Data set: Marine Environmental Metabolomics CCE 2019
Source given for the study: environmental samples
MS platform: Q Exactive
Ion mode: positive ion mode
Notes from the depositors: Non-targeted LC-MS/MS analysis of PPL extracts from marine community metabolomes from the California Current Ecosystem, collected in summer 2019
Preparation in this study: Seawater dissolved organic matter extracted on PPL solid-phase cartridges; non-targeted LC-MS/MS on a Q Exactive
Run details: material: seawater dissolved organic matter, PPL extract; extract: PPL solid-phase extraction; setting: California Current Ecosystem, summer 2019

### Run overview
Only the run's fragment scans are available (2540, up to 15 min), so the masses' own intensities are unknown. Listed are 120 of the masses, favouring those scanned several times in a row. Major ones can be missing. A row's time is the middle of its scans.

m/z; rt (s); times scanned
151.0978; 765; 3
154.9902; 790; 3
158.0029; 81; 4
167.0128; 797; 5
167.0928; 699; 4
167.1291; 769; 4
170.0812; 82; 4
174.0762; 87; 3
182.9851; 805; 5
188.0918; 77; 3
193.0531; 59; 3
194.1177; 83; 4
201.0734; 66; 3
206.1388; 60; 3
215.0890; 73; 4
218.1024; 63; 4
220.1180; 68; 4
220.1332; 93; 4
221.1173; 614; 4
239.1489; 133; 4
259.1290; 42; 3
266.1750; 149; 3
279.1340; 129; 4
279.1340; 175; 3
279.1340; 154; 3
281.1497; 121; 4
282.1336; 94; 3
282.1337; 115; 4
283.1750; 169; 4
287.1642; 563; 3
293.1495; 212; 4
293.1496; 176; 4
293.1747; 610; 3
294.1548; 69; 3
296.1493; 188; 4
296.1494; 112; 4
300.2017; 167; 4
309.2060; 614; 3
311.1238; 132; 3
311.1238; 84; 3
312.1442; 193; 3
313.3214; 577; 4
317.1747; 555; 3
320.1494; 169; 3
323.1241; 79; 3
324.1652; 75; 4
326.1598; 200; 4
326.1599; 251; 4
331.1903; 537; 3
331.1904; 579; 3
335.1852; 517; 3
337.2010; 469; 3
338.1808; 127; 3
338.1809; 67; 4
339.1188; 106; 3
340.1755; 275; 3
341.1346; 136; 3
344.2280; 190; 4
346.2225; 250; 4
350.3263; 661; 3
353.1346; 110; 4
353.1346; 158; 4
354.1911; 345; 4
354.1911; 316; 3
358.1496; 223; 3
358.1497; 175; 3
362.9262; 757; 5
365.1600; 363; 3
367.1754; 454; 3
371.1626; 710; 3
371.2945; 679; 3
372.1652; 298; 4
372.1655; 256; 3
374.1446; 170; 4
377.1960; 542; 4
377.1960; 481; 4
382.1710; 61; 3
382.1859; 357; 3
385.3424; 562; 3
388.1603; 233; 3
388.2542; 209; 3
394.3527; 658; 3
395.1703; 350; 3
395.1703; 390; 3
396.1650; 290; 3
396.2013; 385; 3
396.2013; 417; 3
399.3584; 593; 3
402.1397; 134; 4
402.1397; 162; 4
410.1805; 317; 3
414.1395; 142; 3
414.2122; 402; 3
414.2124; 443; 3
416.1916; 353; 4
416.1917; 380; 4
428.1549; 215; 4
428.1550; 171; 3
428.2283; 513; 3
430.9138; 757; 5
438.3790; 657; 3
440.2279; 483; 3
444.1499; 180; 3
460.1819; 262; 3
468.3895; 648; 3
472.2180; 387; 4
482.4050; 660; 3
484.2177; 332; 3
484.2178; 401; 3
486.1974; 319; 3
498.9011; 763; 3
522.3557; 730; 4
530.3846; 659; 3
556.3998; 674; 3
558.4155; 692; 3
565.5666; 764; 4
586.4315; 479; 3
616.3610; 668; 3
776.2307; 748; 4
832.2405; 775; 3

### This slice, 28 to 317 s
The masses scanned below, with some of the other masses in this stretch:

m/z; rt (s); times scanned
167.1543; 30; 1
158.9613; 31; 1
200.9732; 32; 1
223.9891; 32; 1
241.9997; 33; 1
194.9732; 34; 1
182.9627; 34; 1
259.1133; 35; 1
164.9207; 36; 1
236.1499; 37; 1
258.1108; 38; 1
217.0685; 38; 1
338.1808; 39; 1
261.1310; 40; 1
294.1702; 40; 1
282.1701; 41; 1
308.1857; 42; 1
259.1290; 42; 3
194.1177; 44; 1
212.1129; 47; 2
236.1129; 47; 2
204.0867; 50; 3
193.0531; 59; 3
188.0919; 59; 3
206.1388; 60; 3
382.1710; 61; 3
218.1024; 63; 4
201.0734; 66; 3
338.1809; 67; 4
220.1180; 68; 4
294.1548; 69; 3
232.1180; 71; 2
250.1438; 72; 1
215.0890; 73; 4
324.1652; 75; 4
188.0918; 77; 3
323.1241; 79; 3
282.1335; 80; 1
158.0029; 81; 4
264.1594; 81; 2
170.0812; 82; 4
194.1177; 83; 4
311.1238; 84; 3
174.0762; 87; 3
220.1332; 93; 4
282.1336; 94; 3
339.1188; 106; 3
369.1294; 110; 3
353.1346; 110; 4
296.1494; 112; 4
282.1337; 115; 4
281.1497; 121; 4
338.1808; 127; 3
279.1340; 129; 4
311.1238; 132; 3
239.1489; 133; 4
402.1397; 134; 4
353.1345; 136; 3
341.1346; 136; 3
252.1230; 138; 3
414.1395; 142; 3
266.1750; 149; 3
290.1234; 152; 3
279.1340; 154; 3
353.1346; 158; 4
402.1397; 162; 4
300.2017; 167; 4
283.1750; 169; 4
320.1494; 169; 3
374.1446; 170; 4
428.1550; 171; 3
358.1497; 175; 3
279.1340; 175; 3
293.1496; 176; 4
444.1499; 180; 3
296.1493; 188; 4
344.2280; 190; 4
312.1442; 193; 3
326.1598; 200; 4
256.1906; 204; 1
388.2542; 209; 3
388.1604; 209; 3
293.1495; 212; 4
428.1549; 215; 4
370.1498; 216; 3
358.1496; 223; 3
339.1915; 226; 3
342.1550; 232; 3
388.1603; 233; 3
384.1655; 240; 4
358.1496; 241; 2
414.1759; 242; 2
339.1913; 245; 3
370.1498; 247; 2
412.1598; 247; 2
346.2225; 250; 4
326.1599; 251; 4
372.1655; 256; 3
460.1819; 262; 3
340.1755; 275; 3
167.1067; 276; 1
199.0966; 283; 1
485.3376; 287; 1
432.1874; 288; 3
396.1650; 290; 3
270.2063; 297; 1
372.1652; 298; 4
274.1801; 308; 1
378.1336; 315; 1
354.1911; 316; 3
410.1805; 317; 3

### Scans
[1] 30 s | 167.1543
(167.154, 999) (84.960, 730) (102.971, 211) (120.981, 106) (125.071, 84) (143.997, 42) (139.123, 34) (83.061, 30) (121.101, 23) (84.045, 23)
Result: Reads as inorganic or metal-containing ion. This scan alone may not settle the call.

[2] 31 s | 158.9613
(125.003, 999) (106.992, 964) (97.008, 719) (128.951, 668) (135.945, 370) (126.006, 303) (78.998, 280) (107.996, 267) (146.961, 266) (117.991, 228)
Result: Reads as salt cluster ion. This scan alone may not settle the call.

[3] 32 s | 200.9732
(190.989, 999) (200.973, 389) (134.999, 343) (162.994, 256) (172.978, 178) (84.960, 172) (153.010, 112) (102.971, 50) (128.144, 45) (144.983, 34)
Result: Reads as calcium adduct ion (CaC8H3NO3+).

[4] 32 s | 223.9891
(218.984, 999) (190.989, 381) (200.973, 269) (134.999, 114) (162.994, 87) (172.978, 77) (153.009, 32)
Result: Reads as metal adduct ion.

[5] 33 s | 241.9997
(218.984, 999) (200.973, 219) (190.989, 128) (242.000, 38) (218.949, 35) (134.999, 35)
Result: Reads as inorganic or metal-containing ion.

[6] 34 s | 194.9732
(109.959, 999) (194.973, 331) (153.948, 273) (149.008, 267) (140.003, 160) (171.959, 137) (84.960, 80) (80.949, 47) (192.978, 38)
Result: Reads as inorganic or metal-containing ion.

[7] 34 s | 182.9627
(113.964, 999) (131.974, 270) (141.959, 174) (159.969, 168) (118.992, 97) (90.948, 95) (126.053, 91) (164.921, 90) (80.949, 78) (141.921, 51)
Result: Reads as inorganic or metal-containing ion.

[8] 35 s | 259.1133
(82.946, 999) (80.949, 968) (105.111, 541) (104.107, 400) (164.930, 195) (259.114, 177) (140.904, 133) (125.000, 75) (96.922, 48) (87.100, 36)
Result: Ion formula probably C8H21NO6P+. What was isolated is the M+1 isotope of that ion.

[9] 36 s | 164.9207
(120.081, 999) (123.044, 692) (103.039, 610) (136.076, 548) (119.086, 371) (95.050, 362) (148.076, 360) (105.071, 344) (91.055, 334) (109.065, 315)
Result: Formula: undetermined. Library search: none.

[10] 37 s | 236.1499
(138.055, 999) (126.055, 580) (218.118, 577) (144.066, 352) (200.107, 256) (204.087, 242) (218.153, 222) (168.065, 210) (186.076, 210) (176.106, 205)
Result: Formula: undetermined. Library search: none.

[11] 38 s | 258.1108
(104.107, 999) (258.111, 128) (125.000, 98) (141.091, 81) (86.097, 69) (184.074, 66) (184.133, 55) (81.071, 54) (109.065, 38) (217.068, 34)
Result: By mass alone: 141.091 C8H13O2+, 104.107 C5H14NO+, 86.097 C5H12N+, 81.071 C6H9+. Formula: undetermined. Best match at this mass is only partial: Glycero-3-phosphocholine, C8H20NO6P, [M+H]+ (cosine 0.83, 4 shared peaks).

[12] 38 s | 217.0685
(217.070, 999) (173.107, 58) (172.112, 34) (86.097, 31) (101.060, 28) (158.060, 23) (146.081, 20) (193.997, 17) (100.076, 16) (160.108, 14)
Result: By mass alone: 101.060 C5H9O2+. Formula: undetermined. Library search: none.

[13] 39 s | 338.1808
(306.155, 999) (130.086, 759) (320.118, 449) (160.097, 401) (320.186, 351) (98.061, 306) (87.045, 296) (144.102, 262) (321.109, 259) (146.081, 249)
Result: Likely formula C14H27NO8 ([M+H]+, ion C14H28NO8+). This scan alone may not settle the call.
Peak formulas, by exact mass:
87.045: C4H7O2+
98.061: C5H8NO+
130.086: C6H12NO2+
144.102: C7H14NO2+
146.081: C6H12NO3+
160.097: C7H14NO3+
306.155: C13H24NO7+ loss of CH4O

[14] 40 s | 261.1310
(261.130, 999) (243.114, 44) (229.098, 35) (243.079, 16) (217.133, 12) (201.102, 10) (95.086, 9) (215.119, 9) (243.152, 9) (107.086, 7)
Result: By mass alone: 107.086 C8H11+, 95.086 C7H11+. Formula: undetermined. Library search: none.

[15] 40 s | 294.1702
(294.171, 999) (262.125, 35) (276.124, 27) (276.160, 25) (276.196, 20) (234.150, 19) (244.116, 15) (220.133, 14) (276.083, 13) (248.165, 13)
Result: Ion formula probably C16H24NO4+.
Peak formulas, by exact mass:
220.133: C13H18NO2+ loss of C3H6O2
234.150: C14H20NO2+ loss of C2H4O2
248.165: C15H22NO2+ loss of CH2O2
276.160: C16H22NO3+ loss of H2O
294.171: C16H24NO4+ (precursor)

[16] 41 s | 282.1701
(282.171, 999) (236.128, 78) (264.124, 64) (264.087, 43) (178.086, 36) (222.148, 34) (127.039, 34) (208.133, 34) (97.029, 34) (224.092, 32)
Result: Likely formula C15H23NO4 ([M+H]+, ion C15H24NO4+).
Peak formulas, by exact mass:
97.029: C5H5O2+
127.039: C6H7O3+
178.086: C10H12NO2+
208.133: C12H18NO2+ loss of C3H6O2
224.092: C11H14NO4+ loss of C4H10
236.128: C13H18NO3+ loss of C2H6O
282.171: C15H24NO4+ (precursor)

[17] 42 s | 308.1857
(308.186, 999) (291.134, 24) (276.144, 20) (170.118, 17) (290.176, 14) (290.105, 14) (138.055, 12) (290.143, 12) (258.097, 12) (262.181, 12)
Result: Likely formula C17H25NO4 ([M+H]+, ion C17H26NO4+). This scan alone may not settle the call.
Peak formulas, by exact mass:
138.055: C7H8NO2+
170.118: C9H16NO2+
262.181: C16H24NO2+ loss of CH2O2
290.176: C17H24NO3+ loss of H2O
308.186: C17H26NO4+ (precursor)

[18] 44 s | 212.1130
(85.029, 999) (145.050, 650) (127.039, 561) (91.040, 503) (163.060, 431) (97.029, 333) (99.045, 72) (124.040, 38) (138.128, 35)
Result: Tentatively Methyl beta-galactoside, COC1OC(CO)C(O)C(O)C1O or a related isomer (C7H14O6, [M+NH4]+). Class: Organooxygen compounds.
Peak formulas, by exact mass:
85.029: C4H5O2+
91.040: C3H7O3+
97.029: C5H5O2+
99.045: C5H7O2+
127.039: C6H7O3+
145.050: C6H9O4+
163.060: C6H11O5+

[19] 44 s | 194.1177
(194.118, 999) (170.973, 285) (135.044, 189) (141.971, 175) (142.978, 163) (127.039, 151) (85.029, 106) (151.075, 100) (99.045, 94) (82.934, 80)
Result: Neutral losses: C3H9N to 135.044. By mass alone: 99.045 C5H7O2+, 85.029 C4H5O2+. Formula: undetermined. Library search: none.

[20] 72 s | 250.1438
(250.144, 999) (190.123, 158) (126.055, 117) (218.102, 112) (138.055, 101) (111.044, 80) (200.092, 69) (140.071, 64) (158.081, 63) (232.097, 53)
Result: The ion is C14H20NO3+.
Peak formulas, by exact mass:
111.044: C6H7O2+
126.055: C6H8NO2+
138.055: C7H8NO2+
140.071: C7H10NO2+
158.081: C7H12NO3+ loss of C7H8
190.123: C12H16NO+ loss of C2H4O2
250.144: C14H20NO3+ (precursor)

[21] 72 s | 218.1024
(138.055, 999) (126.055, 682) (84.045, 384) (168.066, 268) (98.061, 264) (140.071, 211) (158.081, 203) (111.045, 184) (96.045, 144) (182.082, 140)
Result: The ion is C9H16NO5+.
Peak formulas, by exact mass:
84.045: C4H6NO+
96.045: C5H6NO+
98.061: C5H8NO+
111.045: C6H7O2+
126.055: C6H8NO2+ loss of C3H8O3
138.055: C7H8NO2+
140.071: C7H10NO2+ loss of C2H6O3
158.081: C7H12NO3+ loss of C2H4O2
168.066: C8H10NO3+
182.082: C9H12NO3+ loss of 2 H2O

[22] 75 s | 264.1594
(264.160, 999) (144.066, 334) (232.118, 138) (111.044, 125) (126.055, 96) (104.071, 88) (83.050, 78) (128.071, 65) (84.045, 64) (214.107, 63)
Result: The ion is C15H22NO3+.
Peak formulas, by exact mass:
83.050: C5H7O+
84.045: C4H6NO+
104.071: C4H10NO2+
111.044: C6H7O2+
126.055: C6H8NO2+
128.071: C6H10NO2+
144.066: C6H10NO3+
264.160: C15H22NO3+ (precursor)

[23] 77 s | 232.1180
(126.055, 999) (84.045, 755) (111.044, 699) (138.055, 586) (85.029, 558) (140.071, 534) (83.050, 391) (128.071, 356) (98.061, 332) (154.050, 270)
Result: The ion is C10H18NO5+.
Peak formulas, by exact mass:
83.050: C5H7O+
84.045: C4H6NO+
85.029: C4H5O2+
98.061: C5H8NO+
111.044: C6H7O2+
126.055: C6H8NO2+
128.071: C6H10NO2+
138.055: C7H8NO2+
140.071: C7H10NO2+ loss of C3H8O3
154.050: C7H8NO3+

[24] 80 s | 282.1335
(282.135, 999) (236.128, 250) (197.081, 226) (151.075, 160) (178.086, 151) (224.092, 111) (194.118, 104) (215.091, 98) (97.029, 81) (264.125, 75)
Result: Likely formula C14H19NO5 ([M+H]+, ion C14H20NO5+).
Possible structures for C14H19NO5 [M+H]+ (probability):
CC(=O)CC(C)NC(Cc1ccc(O)c(O)c1)C(=O)O 18%
other 82%
Peak formulas, by exact mass:
97.029: C5H5O2+
151.075: C9H11O2+
178.086: C10H12NO2+
194.118: C11H16NO2+ loss of C3H4O3
197.081: C10H13O4+ loss of C4H7NO
224.092: C11H14NO4+ loss of C3H6O
236.128: C13H18NO3+ loss of CH2O2
282.135: C14H20NO5+ (precursor)

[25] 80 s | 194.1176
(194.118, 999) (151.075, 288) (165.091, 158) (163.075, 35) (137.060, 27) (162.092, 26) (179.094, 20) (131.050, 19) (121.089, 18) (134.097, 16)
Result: The ion is C11H16NO2+.
Peak formulas, by exact mass:
131.050: C9H7O+
134.097: C9H12N+ loss of C2H4O2
137.060: C8H9O2+ loss of C3H7N
151.075: C9H11O2+ loss of C2H5N
162.092: C10H12NO+ loss of CH4O
163.075: C10H11O2+ loss of CH5N
165.091: C10H13O2+ loss of CH3N
194.118: C11H16NO2+ (precursor)

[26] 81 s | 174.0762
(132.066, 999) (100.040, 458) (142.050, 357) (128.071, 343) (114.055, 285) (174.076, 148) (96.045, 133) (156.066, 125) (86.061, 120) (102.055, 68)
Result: Likely formula C7H11NO4 ([M+H]+, ion C7H12NO4+).
Peak formulas, by exact mass:
86.061: C4H8NO+ loss of C3H4O3
96.045: C5H6NO+ loss of C2H6O3
100.040: C4H6NO2+ loss of C3H6O2
102.055: C4H8NO2+ loss of C3H4O2
114.055: C5H8NO2+ loss of C2H4O2
128.071: C6H10NO2+ loss of CH2O2
132.066: C5H10NO3+ loss of C2H2O
142.050: C6H8NO3+ loss of CH4O
156.066: C7H10NO3+ loss of H2O
174.076: C7H12NO4+ (precursor)

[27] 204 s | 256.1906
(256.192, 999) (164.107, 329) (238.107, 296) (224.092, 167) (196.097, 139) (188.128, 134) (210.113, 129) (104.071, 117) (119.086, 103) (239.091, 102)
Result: Ion formula probably C14H26NO3+.

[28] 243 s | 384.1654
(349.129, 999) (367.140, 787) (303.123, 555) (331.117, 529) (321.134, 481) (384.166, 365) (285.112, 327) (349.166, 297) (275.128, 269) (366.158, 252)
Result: The ion is C18H26NO8+.
Peak formulas, by exact mass:
275.128: C16H19O4+
285.112: C17H17O4+
303.123: C17H19O5+
321.134: C17H21O6+ loss of CH5NO2
331.117: C18H19O6+ loss of 2 H2O + NH3
349.129: C18H21O7+ loss of H2O + NH3
367.140: C18H23O8+ loss of NH3
384.166: C18H26NO8+ (precursor)

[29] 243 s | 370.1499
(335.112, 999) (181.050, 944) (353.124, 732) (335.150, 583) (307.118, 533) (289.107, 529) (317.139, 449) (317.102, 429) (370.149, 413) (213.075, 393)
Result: The ion is C17H24NO8+.
Peak formulas, by exact mass:
181.050: C9H9O4+
307.118: C16H19O6+ loss of CH5NO2
317.102: C17H17O6+ loss of 2 H2O + NH3
335.112: C17H19O7+ loss of H2O + NH3
353.124: C17H21O8+ loss of NH3
370.149: C17H24NO8+ (precursor)

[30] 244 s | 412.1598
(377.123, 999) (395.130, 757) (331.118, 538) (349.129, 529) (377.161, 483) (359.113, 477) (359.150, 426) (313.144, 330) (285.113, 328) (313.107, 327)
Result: The ion is C19H26NO9+.
Peak formulas, by exact mass:
285.113: C17H17O4+
313.107: C18H17O5+
331.118: C18H19O6+
349.129: C18H21O7+ loss of CH5NO2
359.113: C19H19O7+ loss of 2 H2O + NH3
377.123: C19H21O8+ loss of H2O + NH3

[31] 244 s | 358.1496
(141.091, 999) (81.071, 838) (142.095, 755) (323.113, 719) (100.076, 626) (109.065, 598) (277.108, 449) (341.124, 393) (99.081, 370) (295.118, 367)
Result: The ion is C16H24NO8+.
Peak formulas, by exact mass:
81.071: C6H9+
99.081: C6H11O+
109.065: C7H9O+
141.091: C8H13O2+
277.108: C15H17O5+
295.118: C15H19O6+ loss of CH5NO2
323.113: C16H19O7+ loss of H2O + NH3
341.124: C16H21O8+ loss of NH3

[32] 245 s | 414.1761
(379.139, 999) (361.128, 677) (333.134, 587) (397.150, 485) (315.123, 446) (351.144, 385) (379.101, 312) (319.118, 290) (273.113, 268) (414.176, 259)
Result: Likely formula C19H24O9 ([M+NH4]+, ion C19H28NO9+).
Peak formulas, by exact mass:
273.113: C16H17O4+
315.123: C18H19O5+
319.118: C17H19O6+
333.134: C18H21O6+
351.144: C18H23O7+ loss of CH5NO2
361.128: C19H21O7+ loss of 2 H2O + NH3
379.139: C19H23O8+ loss of H2O + NH3
397.150: C19H25O9+ loss of NH3
414.176: C19H28NO9+ (precursor)

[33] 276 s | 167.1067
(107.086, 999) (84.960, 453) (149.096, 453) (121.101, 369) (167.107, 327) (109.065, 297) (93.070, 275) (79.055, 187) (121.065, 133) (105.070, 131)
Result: The ion is C10H15O2+.
Peak formulas, by exact mass:
79.055: C6H7+ loss of C4H8O2
93.070: C7H9+ loss of C3H6O2
105.070: C8H9+ loss of C2H6O2
107.086: C8H11+ loss of C2H4O2
109.065: C7H9O+ loss of C3H6O
121.065: C8H9O+ loss of C2H6O
121.101: C9H13+ loss of CH2O2
149.096: C10H13O+ loss of H2O
167.107: C10H15O2+ (precursor)

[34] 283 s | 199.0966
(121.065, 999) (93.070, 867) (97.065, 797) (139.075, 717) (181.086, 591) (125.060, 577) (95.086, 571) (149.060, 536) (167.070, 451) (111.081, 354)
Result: The ion is C10H15O4+.
Peak formulas, by exact mass:
93.070: C7H9+
95.086: C7H11+
97.065: C6H9O+
111.081: C7H11O+ loss of C3H4O3
121.065: C8H9O+ loss of C2H6O3
125.060: C7H9O2+ loss of C3H6O2
139.075: C8H11O2+ loss of C2H4O2
149.060: C9H9O2+
167.070: C9H11O3+ loss of CH4O
181.086: C10H13O3+ loss of H2O

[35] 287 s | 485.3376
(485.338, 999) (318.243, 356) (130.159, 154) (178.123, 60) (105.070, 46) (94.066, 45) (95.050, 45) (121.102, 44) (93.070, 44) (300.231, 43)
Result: The ion is C29H45N2O4+.
Peak formulas, by exact mass:
93.070: C7H9+
94.066: C6H8N+
95.050: C6H7O+
105.070: C8H9+
121.102: C9H13+
130.159: C8H20N+
178.123: C11H16NO+
318.243: C20H32NO2+
485.338: C29H45N2O4+ (precursor)

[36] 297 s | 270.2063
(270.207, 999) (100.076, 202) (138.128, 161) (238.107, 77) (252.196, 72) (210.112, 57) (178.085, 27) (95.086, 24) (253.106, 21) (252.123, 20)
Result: The ion is C15H28NO3+.
Peak formulas, by exact mass:
95.086: C7H11+
100.076: C5H10NO+
138.128: C9H16N+
252.196: C15H26NO2+ loss of H2O
270.207: C15H28NO3+ (precursor)

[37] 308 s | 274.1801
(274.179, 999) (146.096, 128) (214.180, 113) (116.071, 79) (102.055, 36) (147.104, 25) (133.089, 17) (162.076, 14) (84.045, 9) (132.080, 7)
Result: The ion is C17H24NO2+.
Peak formulas, by exact mass:
84.045: C4H6NO+
102.055: C4H8NO2+
116.071: C5H10NO2+
132.080: C9H10N+
146.096: C10H12N+
147.104: C10H13N+•
274.179: C17H24NO2+ (precursor)

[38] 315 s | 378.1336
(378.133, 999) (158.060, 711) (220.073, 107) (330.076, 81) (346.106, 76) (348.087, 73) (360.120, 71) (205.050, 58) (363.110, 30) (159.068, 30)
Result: The ion is C22H20NO5+.
Peak formulas, by exact mass:
158.060: C10H8NO+
205.050: C11H9O4+
220.073: C12H12O4+•
330.076: C20H12NO4+
348.087: C20H14NO5+ loss of C2H6
378.133: C22H20NO5+ (precursor)

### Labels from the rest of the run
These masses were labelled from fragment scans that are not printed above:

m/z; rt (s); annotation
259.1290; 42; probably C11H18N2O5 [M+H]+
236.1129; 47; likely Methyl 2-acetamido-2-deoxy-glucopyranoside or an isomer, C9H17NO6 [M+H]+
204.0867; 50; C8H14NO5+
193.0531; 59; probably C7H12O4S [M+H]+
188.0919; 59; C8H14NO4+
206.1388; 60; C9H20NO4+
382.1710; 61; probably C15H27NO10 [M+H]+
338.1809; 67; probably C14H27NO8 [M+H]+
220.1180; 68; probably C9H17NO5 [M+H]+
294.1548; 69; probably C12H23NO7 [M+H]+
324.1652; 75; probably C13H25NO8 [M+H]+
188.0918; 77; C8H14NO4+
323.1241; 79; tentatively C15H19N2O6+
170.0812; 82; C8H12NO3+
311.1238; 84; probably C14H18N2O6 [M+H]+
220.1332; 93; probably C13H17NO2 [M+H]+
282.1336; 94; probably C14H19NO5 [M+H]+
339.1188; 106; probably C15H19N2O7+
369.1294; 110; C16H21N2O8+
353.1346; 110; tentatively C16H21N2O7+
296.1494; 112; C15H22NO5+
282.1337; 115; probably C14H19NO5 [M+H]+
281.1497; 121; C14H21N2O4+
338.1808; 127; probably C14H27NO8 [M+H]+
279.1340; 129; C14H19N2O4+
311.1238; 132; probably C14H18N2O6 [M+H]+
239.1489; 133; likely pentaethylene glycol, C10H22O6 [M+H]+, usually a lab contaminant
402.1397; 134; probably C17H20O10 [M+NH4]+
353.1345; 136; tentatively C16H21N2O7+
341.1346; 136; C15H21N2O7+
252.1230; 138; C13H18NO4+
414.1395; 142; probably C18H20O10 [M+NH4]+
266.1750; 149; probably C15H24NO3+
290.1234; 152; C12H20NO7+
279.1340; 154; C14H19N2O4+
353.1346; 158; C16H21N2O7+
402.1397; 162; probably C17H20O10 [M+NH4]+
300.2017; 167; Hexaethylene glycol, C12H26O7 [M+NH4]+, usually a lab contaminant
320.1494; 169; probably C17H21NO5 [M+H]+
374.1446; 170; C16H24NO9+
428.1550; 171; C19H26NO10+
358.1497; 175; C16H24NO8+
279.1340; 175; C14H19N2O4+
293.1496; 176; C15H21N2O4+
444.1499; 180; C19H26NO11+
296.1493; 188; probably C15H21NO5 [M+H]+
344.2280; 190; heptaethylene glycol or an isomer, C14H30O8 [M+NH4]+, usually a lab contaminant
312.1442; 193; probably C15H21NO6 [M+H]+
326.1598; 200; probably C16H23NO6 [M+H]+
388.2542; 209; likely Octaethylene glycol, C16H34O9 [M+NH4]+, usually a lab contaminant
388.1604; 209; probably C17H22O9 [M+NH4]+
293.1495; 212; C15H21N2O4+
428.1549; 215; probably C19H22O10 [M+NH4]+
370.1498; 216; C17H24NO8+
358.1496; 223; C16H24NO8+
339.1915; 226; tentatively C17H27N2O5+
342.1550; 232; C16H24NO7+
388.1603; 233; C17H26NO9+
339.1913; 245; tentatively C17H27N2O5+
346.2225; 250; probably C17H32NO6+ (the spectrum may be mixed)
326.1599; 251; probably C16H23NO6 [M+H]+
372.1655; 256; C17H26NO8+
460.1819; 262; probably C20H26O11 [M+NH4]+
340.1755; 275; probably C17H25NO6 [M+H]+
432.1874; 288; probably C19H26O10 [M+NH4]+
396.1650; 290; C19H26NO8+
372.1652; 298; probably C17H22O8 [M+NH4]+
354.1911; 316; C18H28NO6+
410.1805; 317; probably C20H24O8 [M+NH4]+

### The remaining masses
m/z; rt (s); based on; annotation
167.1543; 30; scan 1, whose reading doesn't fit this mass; unknown
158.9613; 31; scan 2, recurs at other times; probably a salt cluster ion (perhaps background, or a peak's tail)
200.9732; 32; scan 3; probably a calcium adduct ion
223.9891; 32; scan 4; probably a metal adduct ion
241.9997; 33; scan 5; probably an inorganic or metal-containing ion
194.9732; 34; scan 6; probably an inorganic or metal-containing ion
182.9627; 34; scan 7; probably an inorganic or metal-containing ion
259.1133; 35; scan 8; perhaps an isotope peak of C8H21NO6P+
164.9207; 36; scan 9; unknown
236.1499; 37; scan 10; unknown
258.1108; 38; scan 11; unknown
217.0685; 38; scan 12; unknown
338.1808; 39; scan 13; probably C14H27NO8 [M+H]+
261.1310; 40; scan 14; unknown
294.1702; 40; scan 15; tentatively C16H24NO4+
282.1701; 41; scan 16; probably C15H23NO4 [M+H]+
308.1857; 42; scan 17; probably C17H25NO4 [M+H]+
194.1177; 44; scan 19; unknown
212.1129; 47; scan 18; tentatively Methyl beta-galactoside or an isomer, C7H14O6 [M+NH4]+
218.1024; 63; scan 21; C9H16NO5+
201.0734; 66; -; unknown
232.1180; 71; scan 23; C10H18NO5+
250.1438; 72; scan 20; C14H20NO3+
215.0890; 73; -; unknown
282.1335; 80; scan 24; probably C14H19NO5 [M+H]+
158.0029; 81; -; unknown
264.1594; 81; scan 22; C15H22NO3+
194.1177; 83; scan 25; C11H16NO2+
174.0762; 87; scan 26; probably C7H11NO4 [M+H]+
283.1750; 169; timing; probably [M+H]+ of the molecule that gives 300.2017 (Hexaethylene glycol), usually a lab contaminant
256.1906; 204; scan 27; tentatively C14H26NO3+
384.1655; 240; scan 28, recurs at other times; C18H26NO8+ (perhaps background, or a peak's tail)
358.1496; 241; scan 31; C16H24NO8+
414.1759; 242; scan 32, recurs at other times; probably C19H24O9 [M+NH4]+ (perhaps background, or a peak's tail)
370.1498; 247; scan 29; C17H24NO8+
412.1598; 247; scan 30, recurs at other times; C19H26NO9+ (perhaps background, or a peak's tail)
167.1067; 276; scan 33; C10H15O2+
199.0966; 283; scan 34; C10H15O4+
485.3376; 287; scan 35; C29H45N2O4+
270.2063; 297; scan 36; C15H28NO3+
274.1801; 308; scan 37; C17H24NO2+
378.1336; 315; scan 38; C22H20NO5+

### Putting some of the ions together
- At 167 s, 2 masses probably come from one molecule, Hexaethylene glycol (C12H26O7), usually a lab contaminant: 300.2017 [M+NH4]+ and 283.1750 [M+H]+.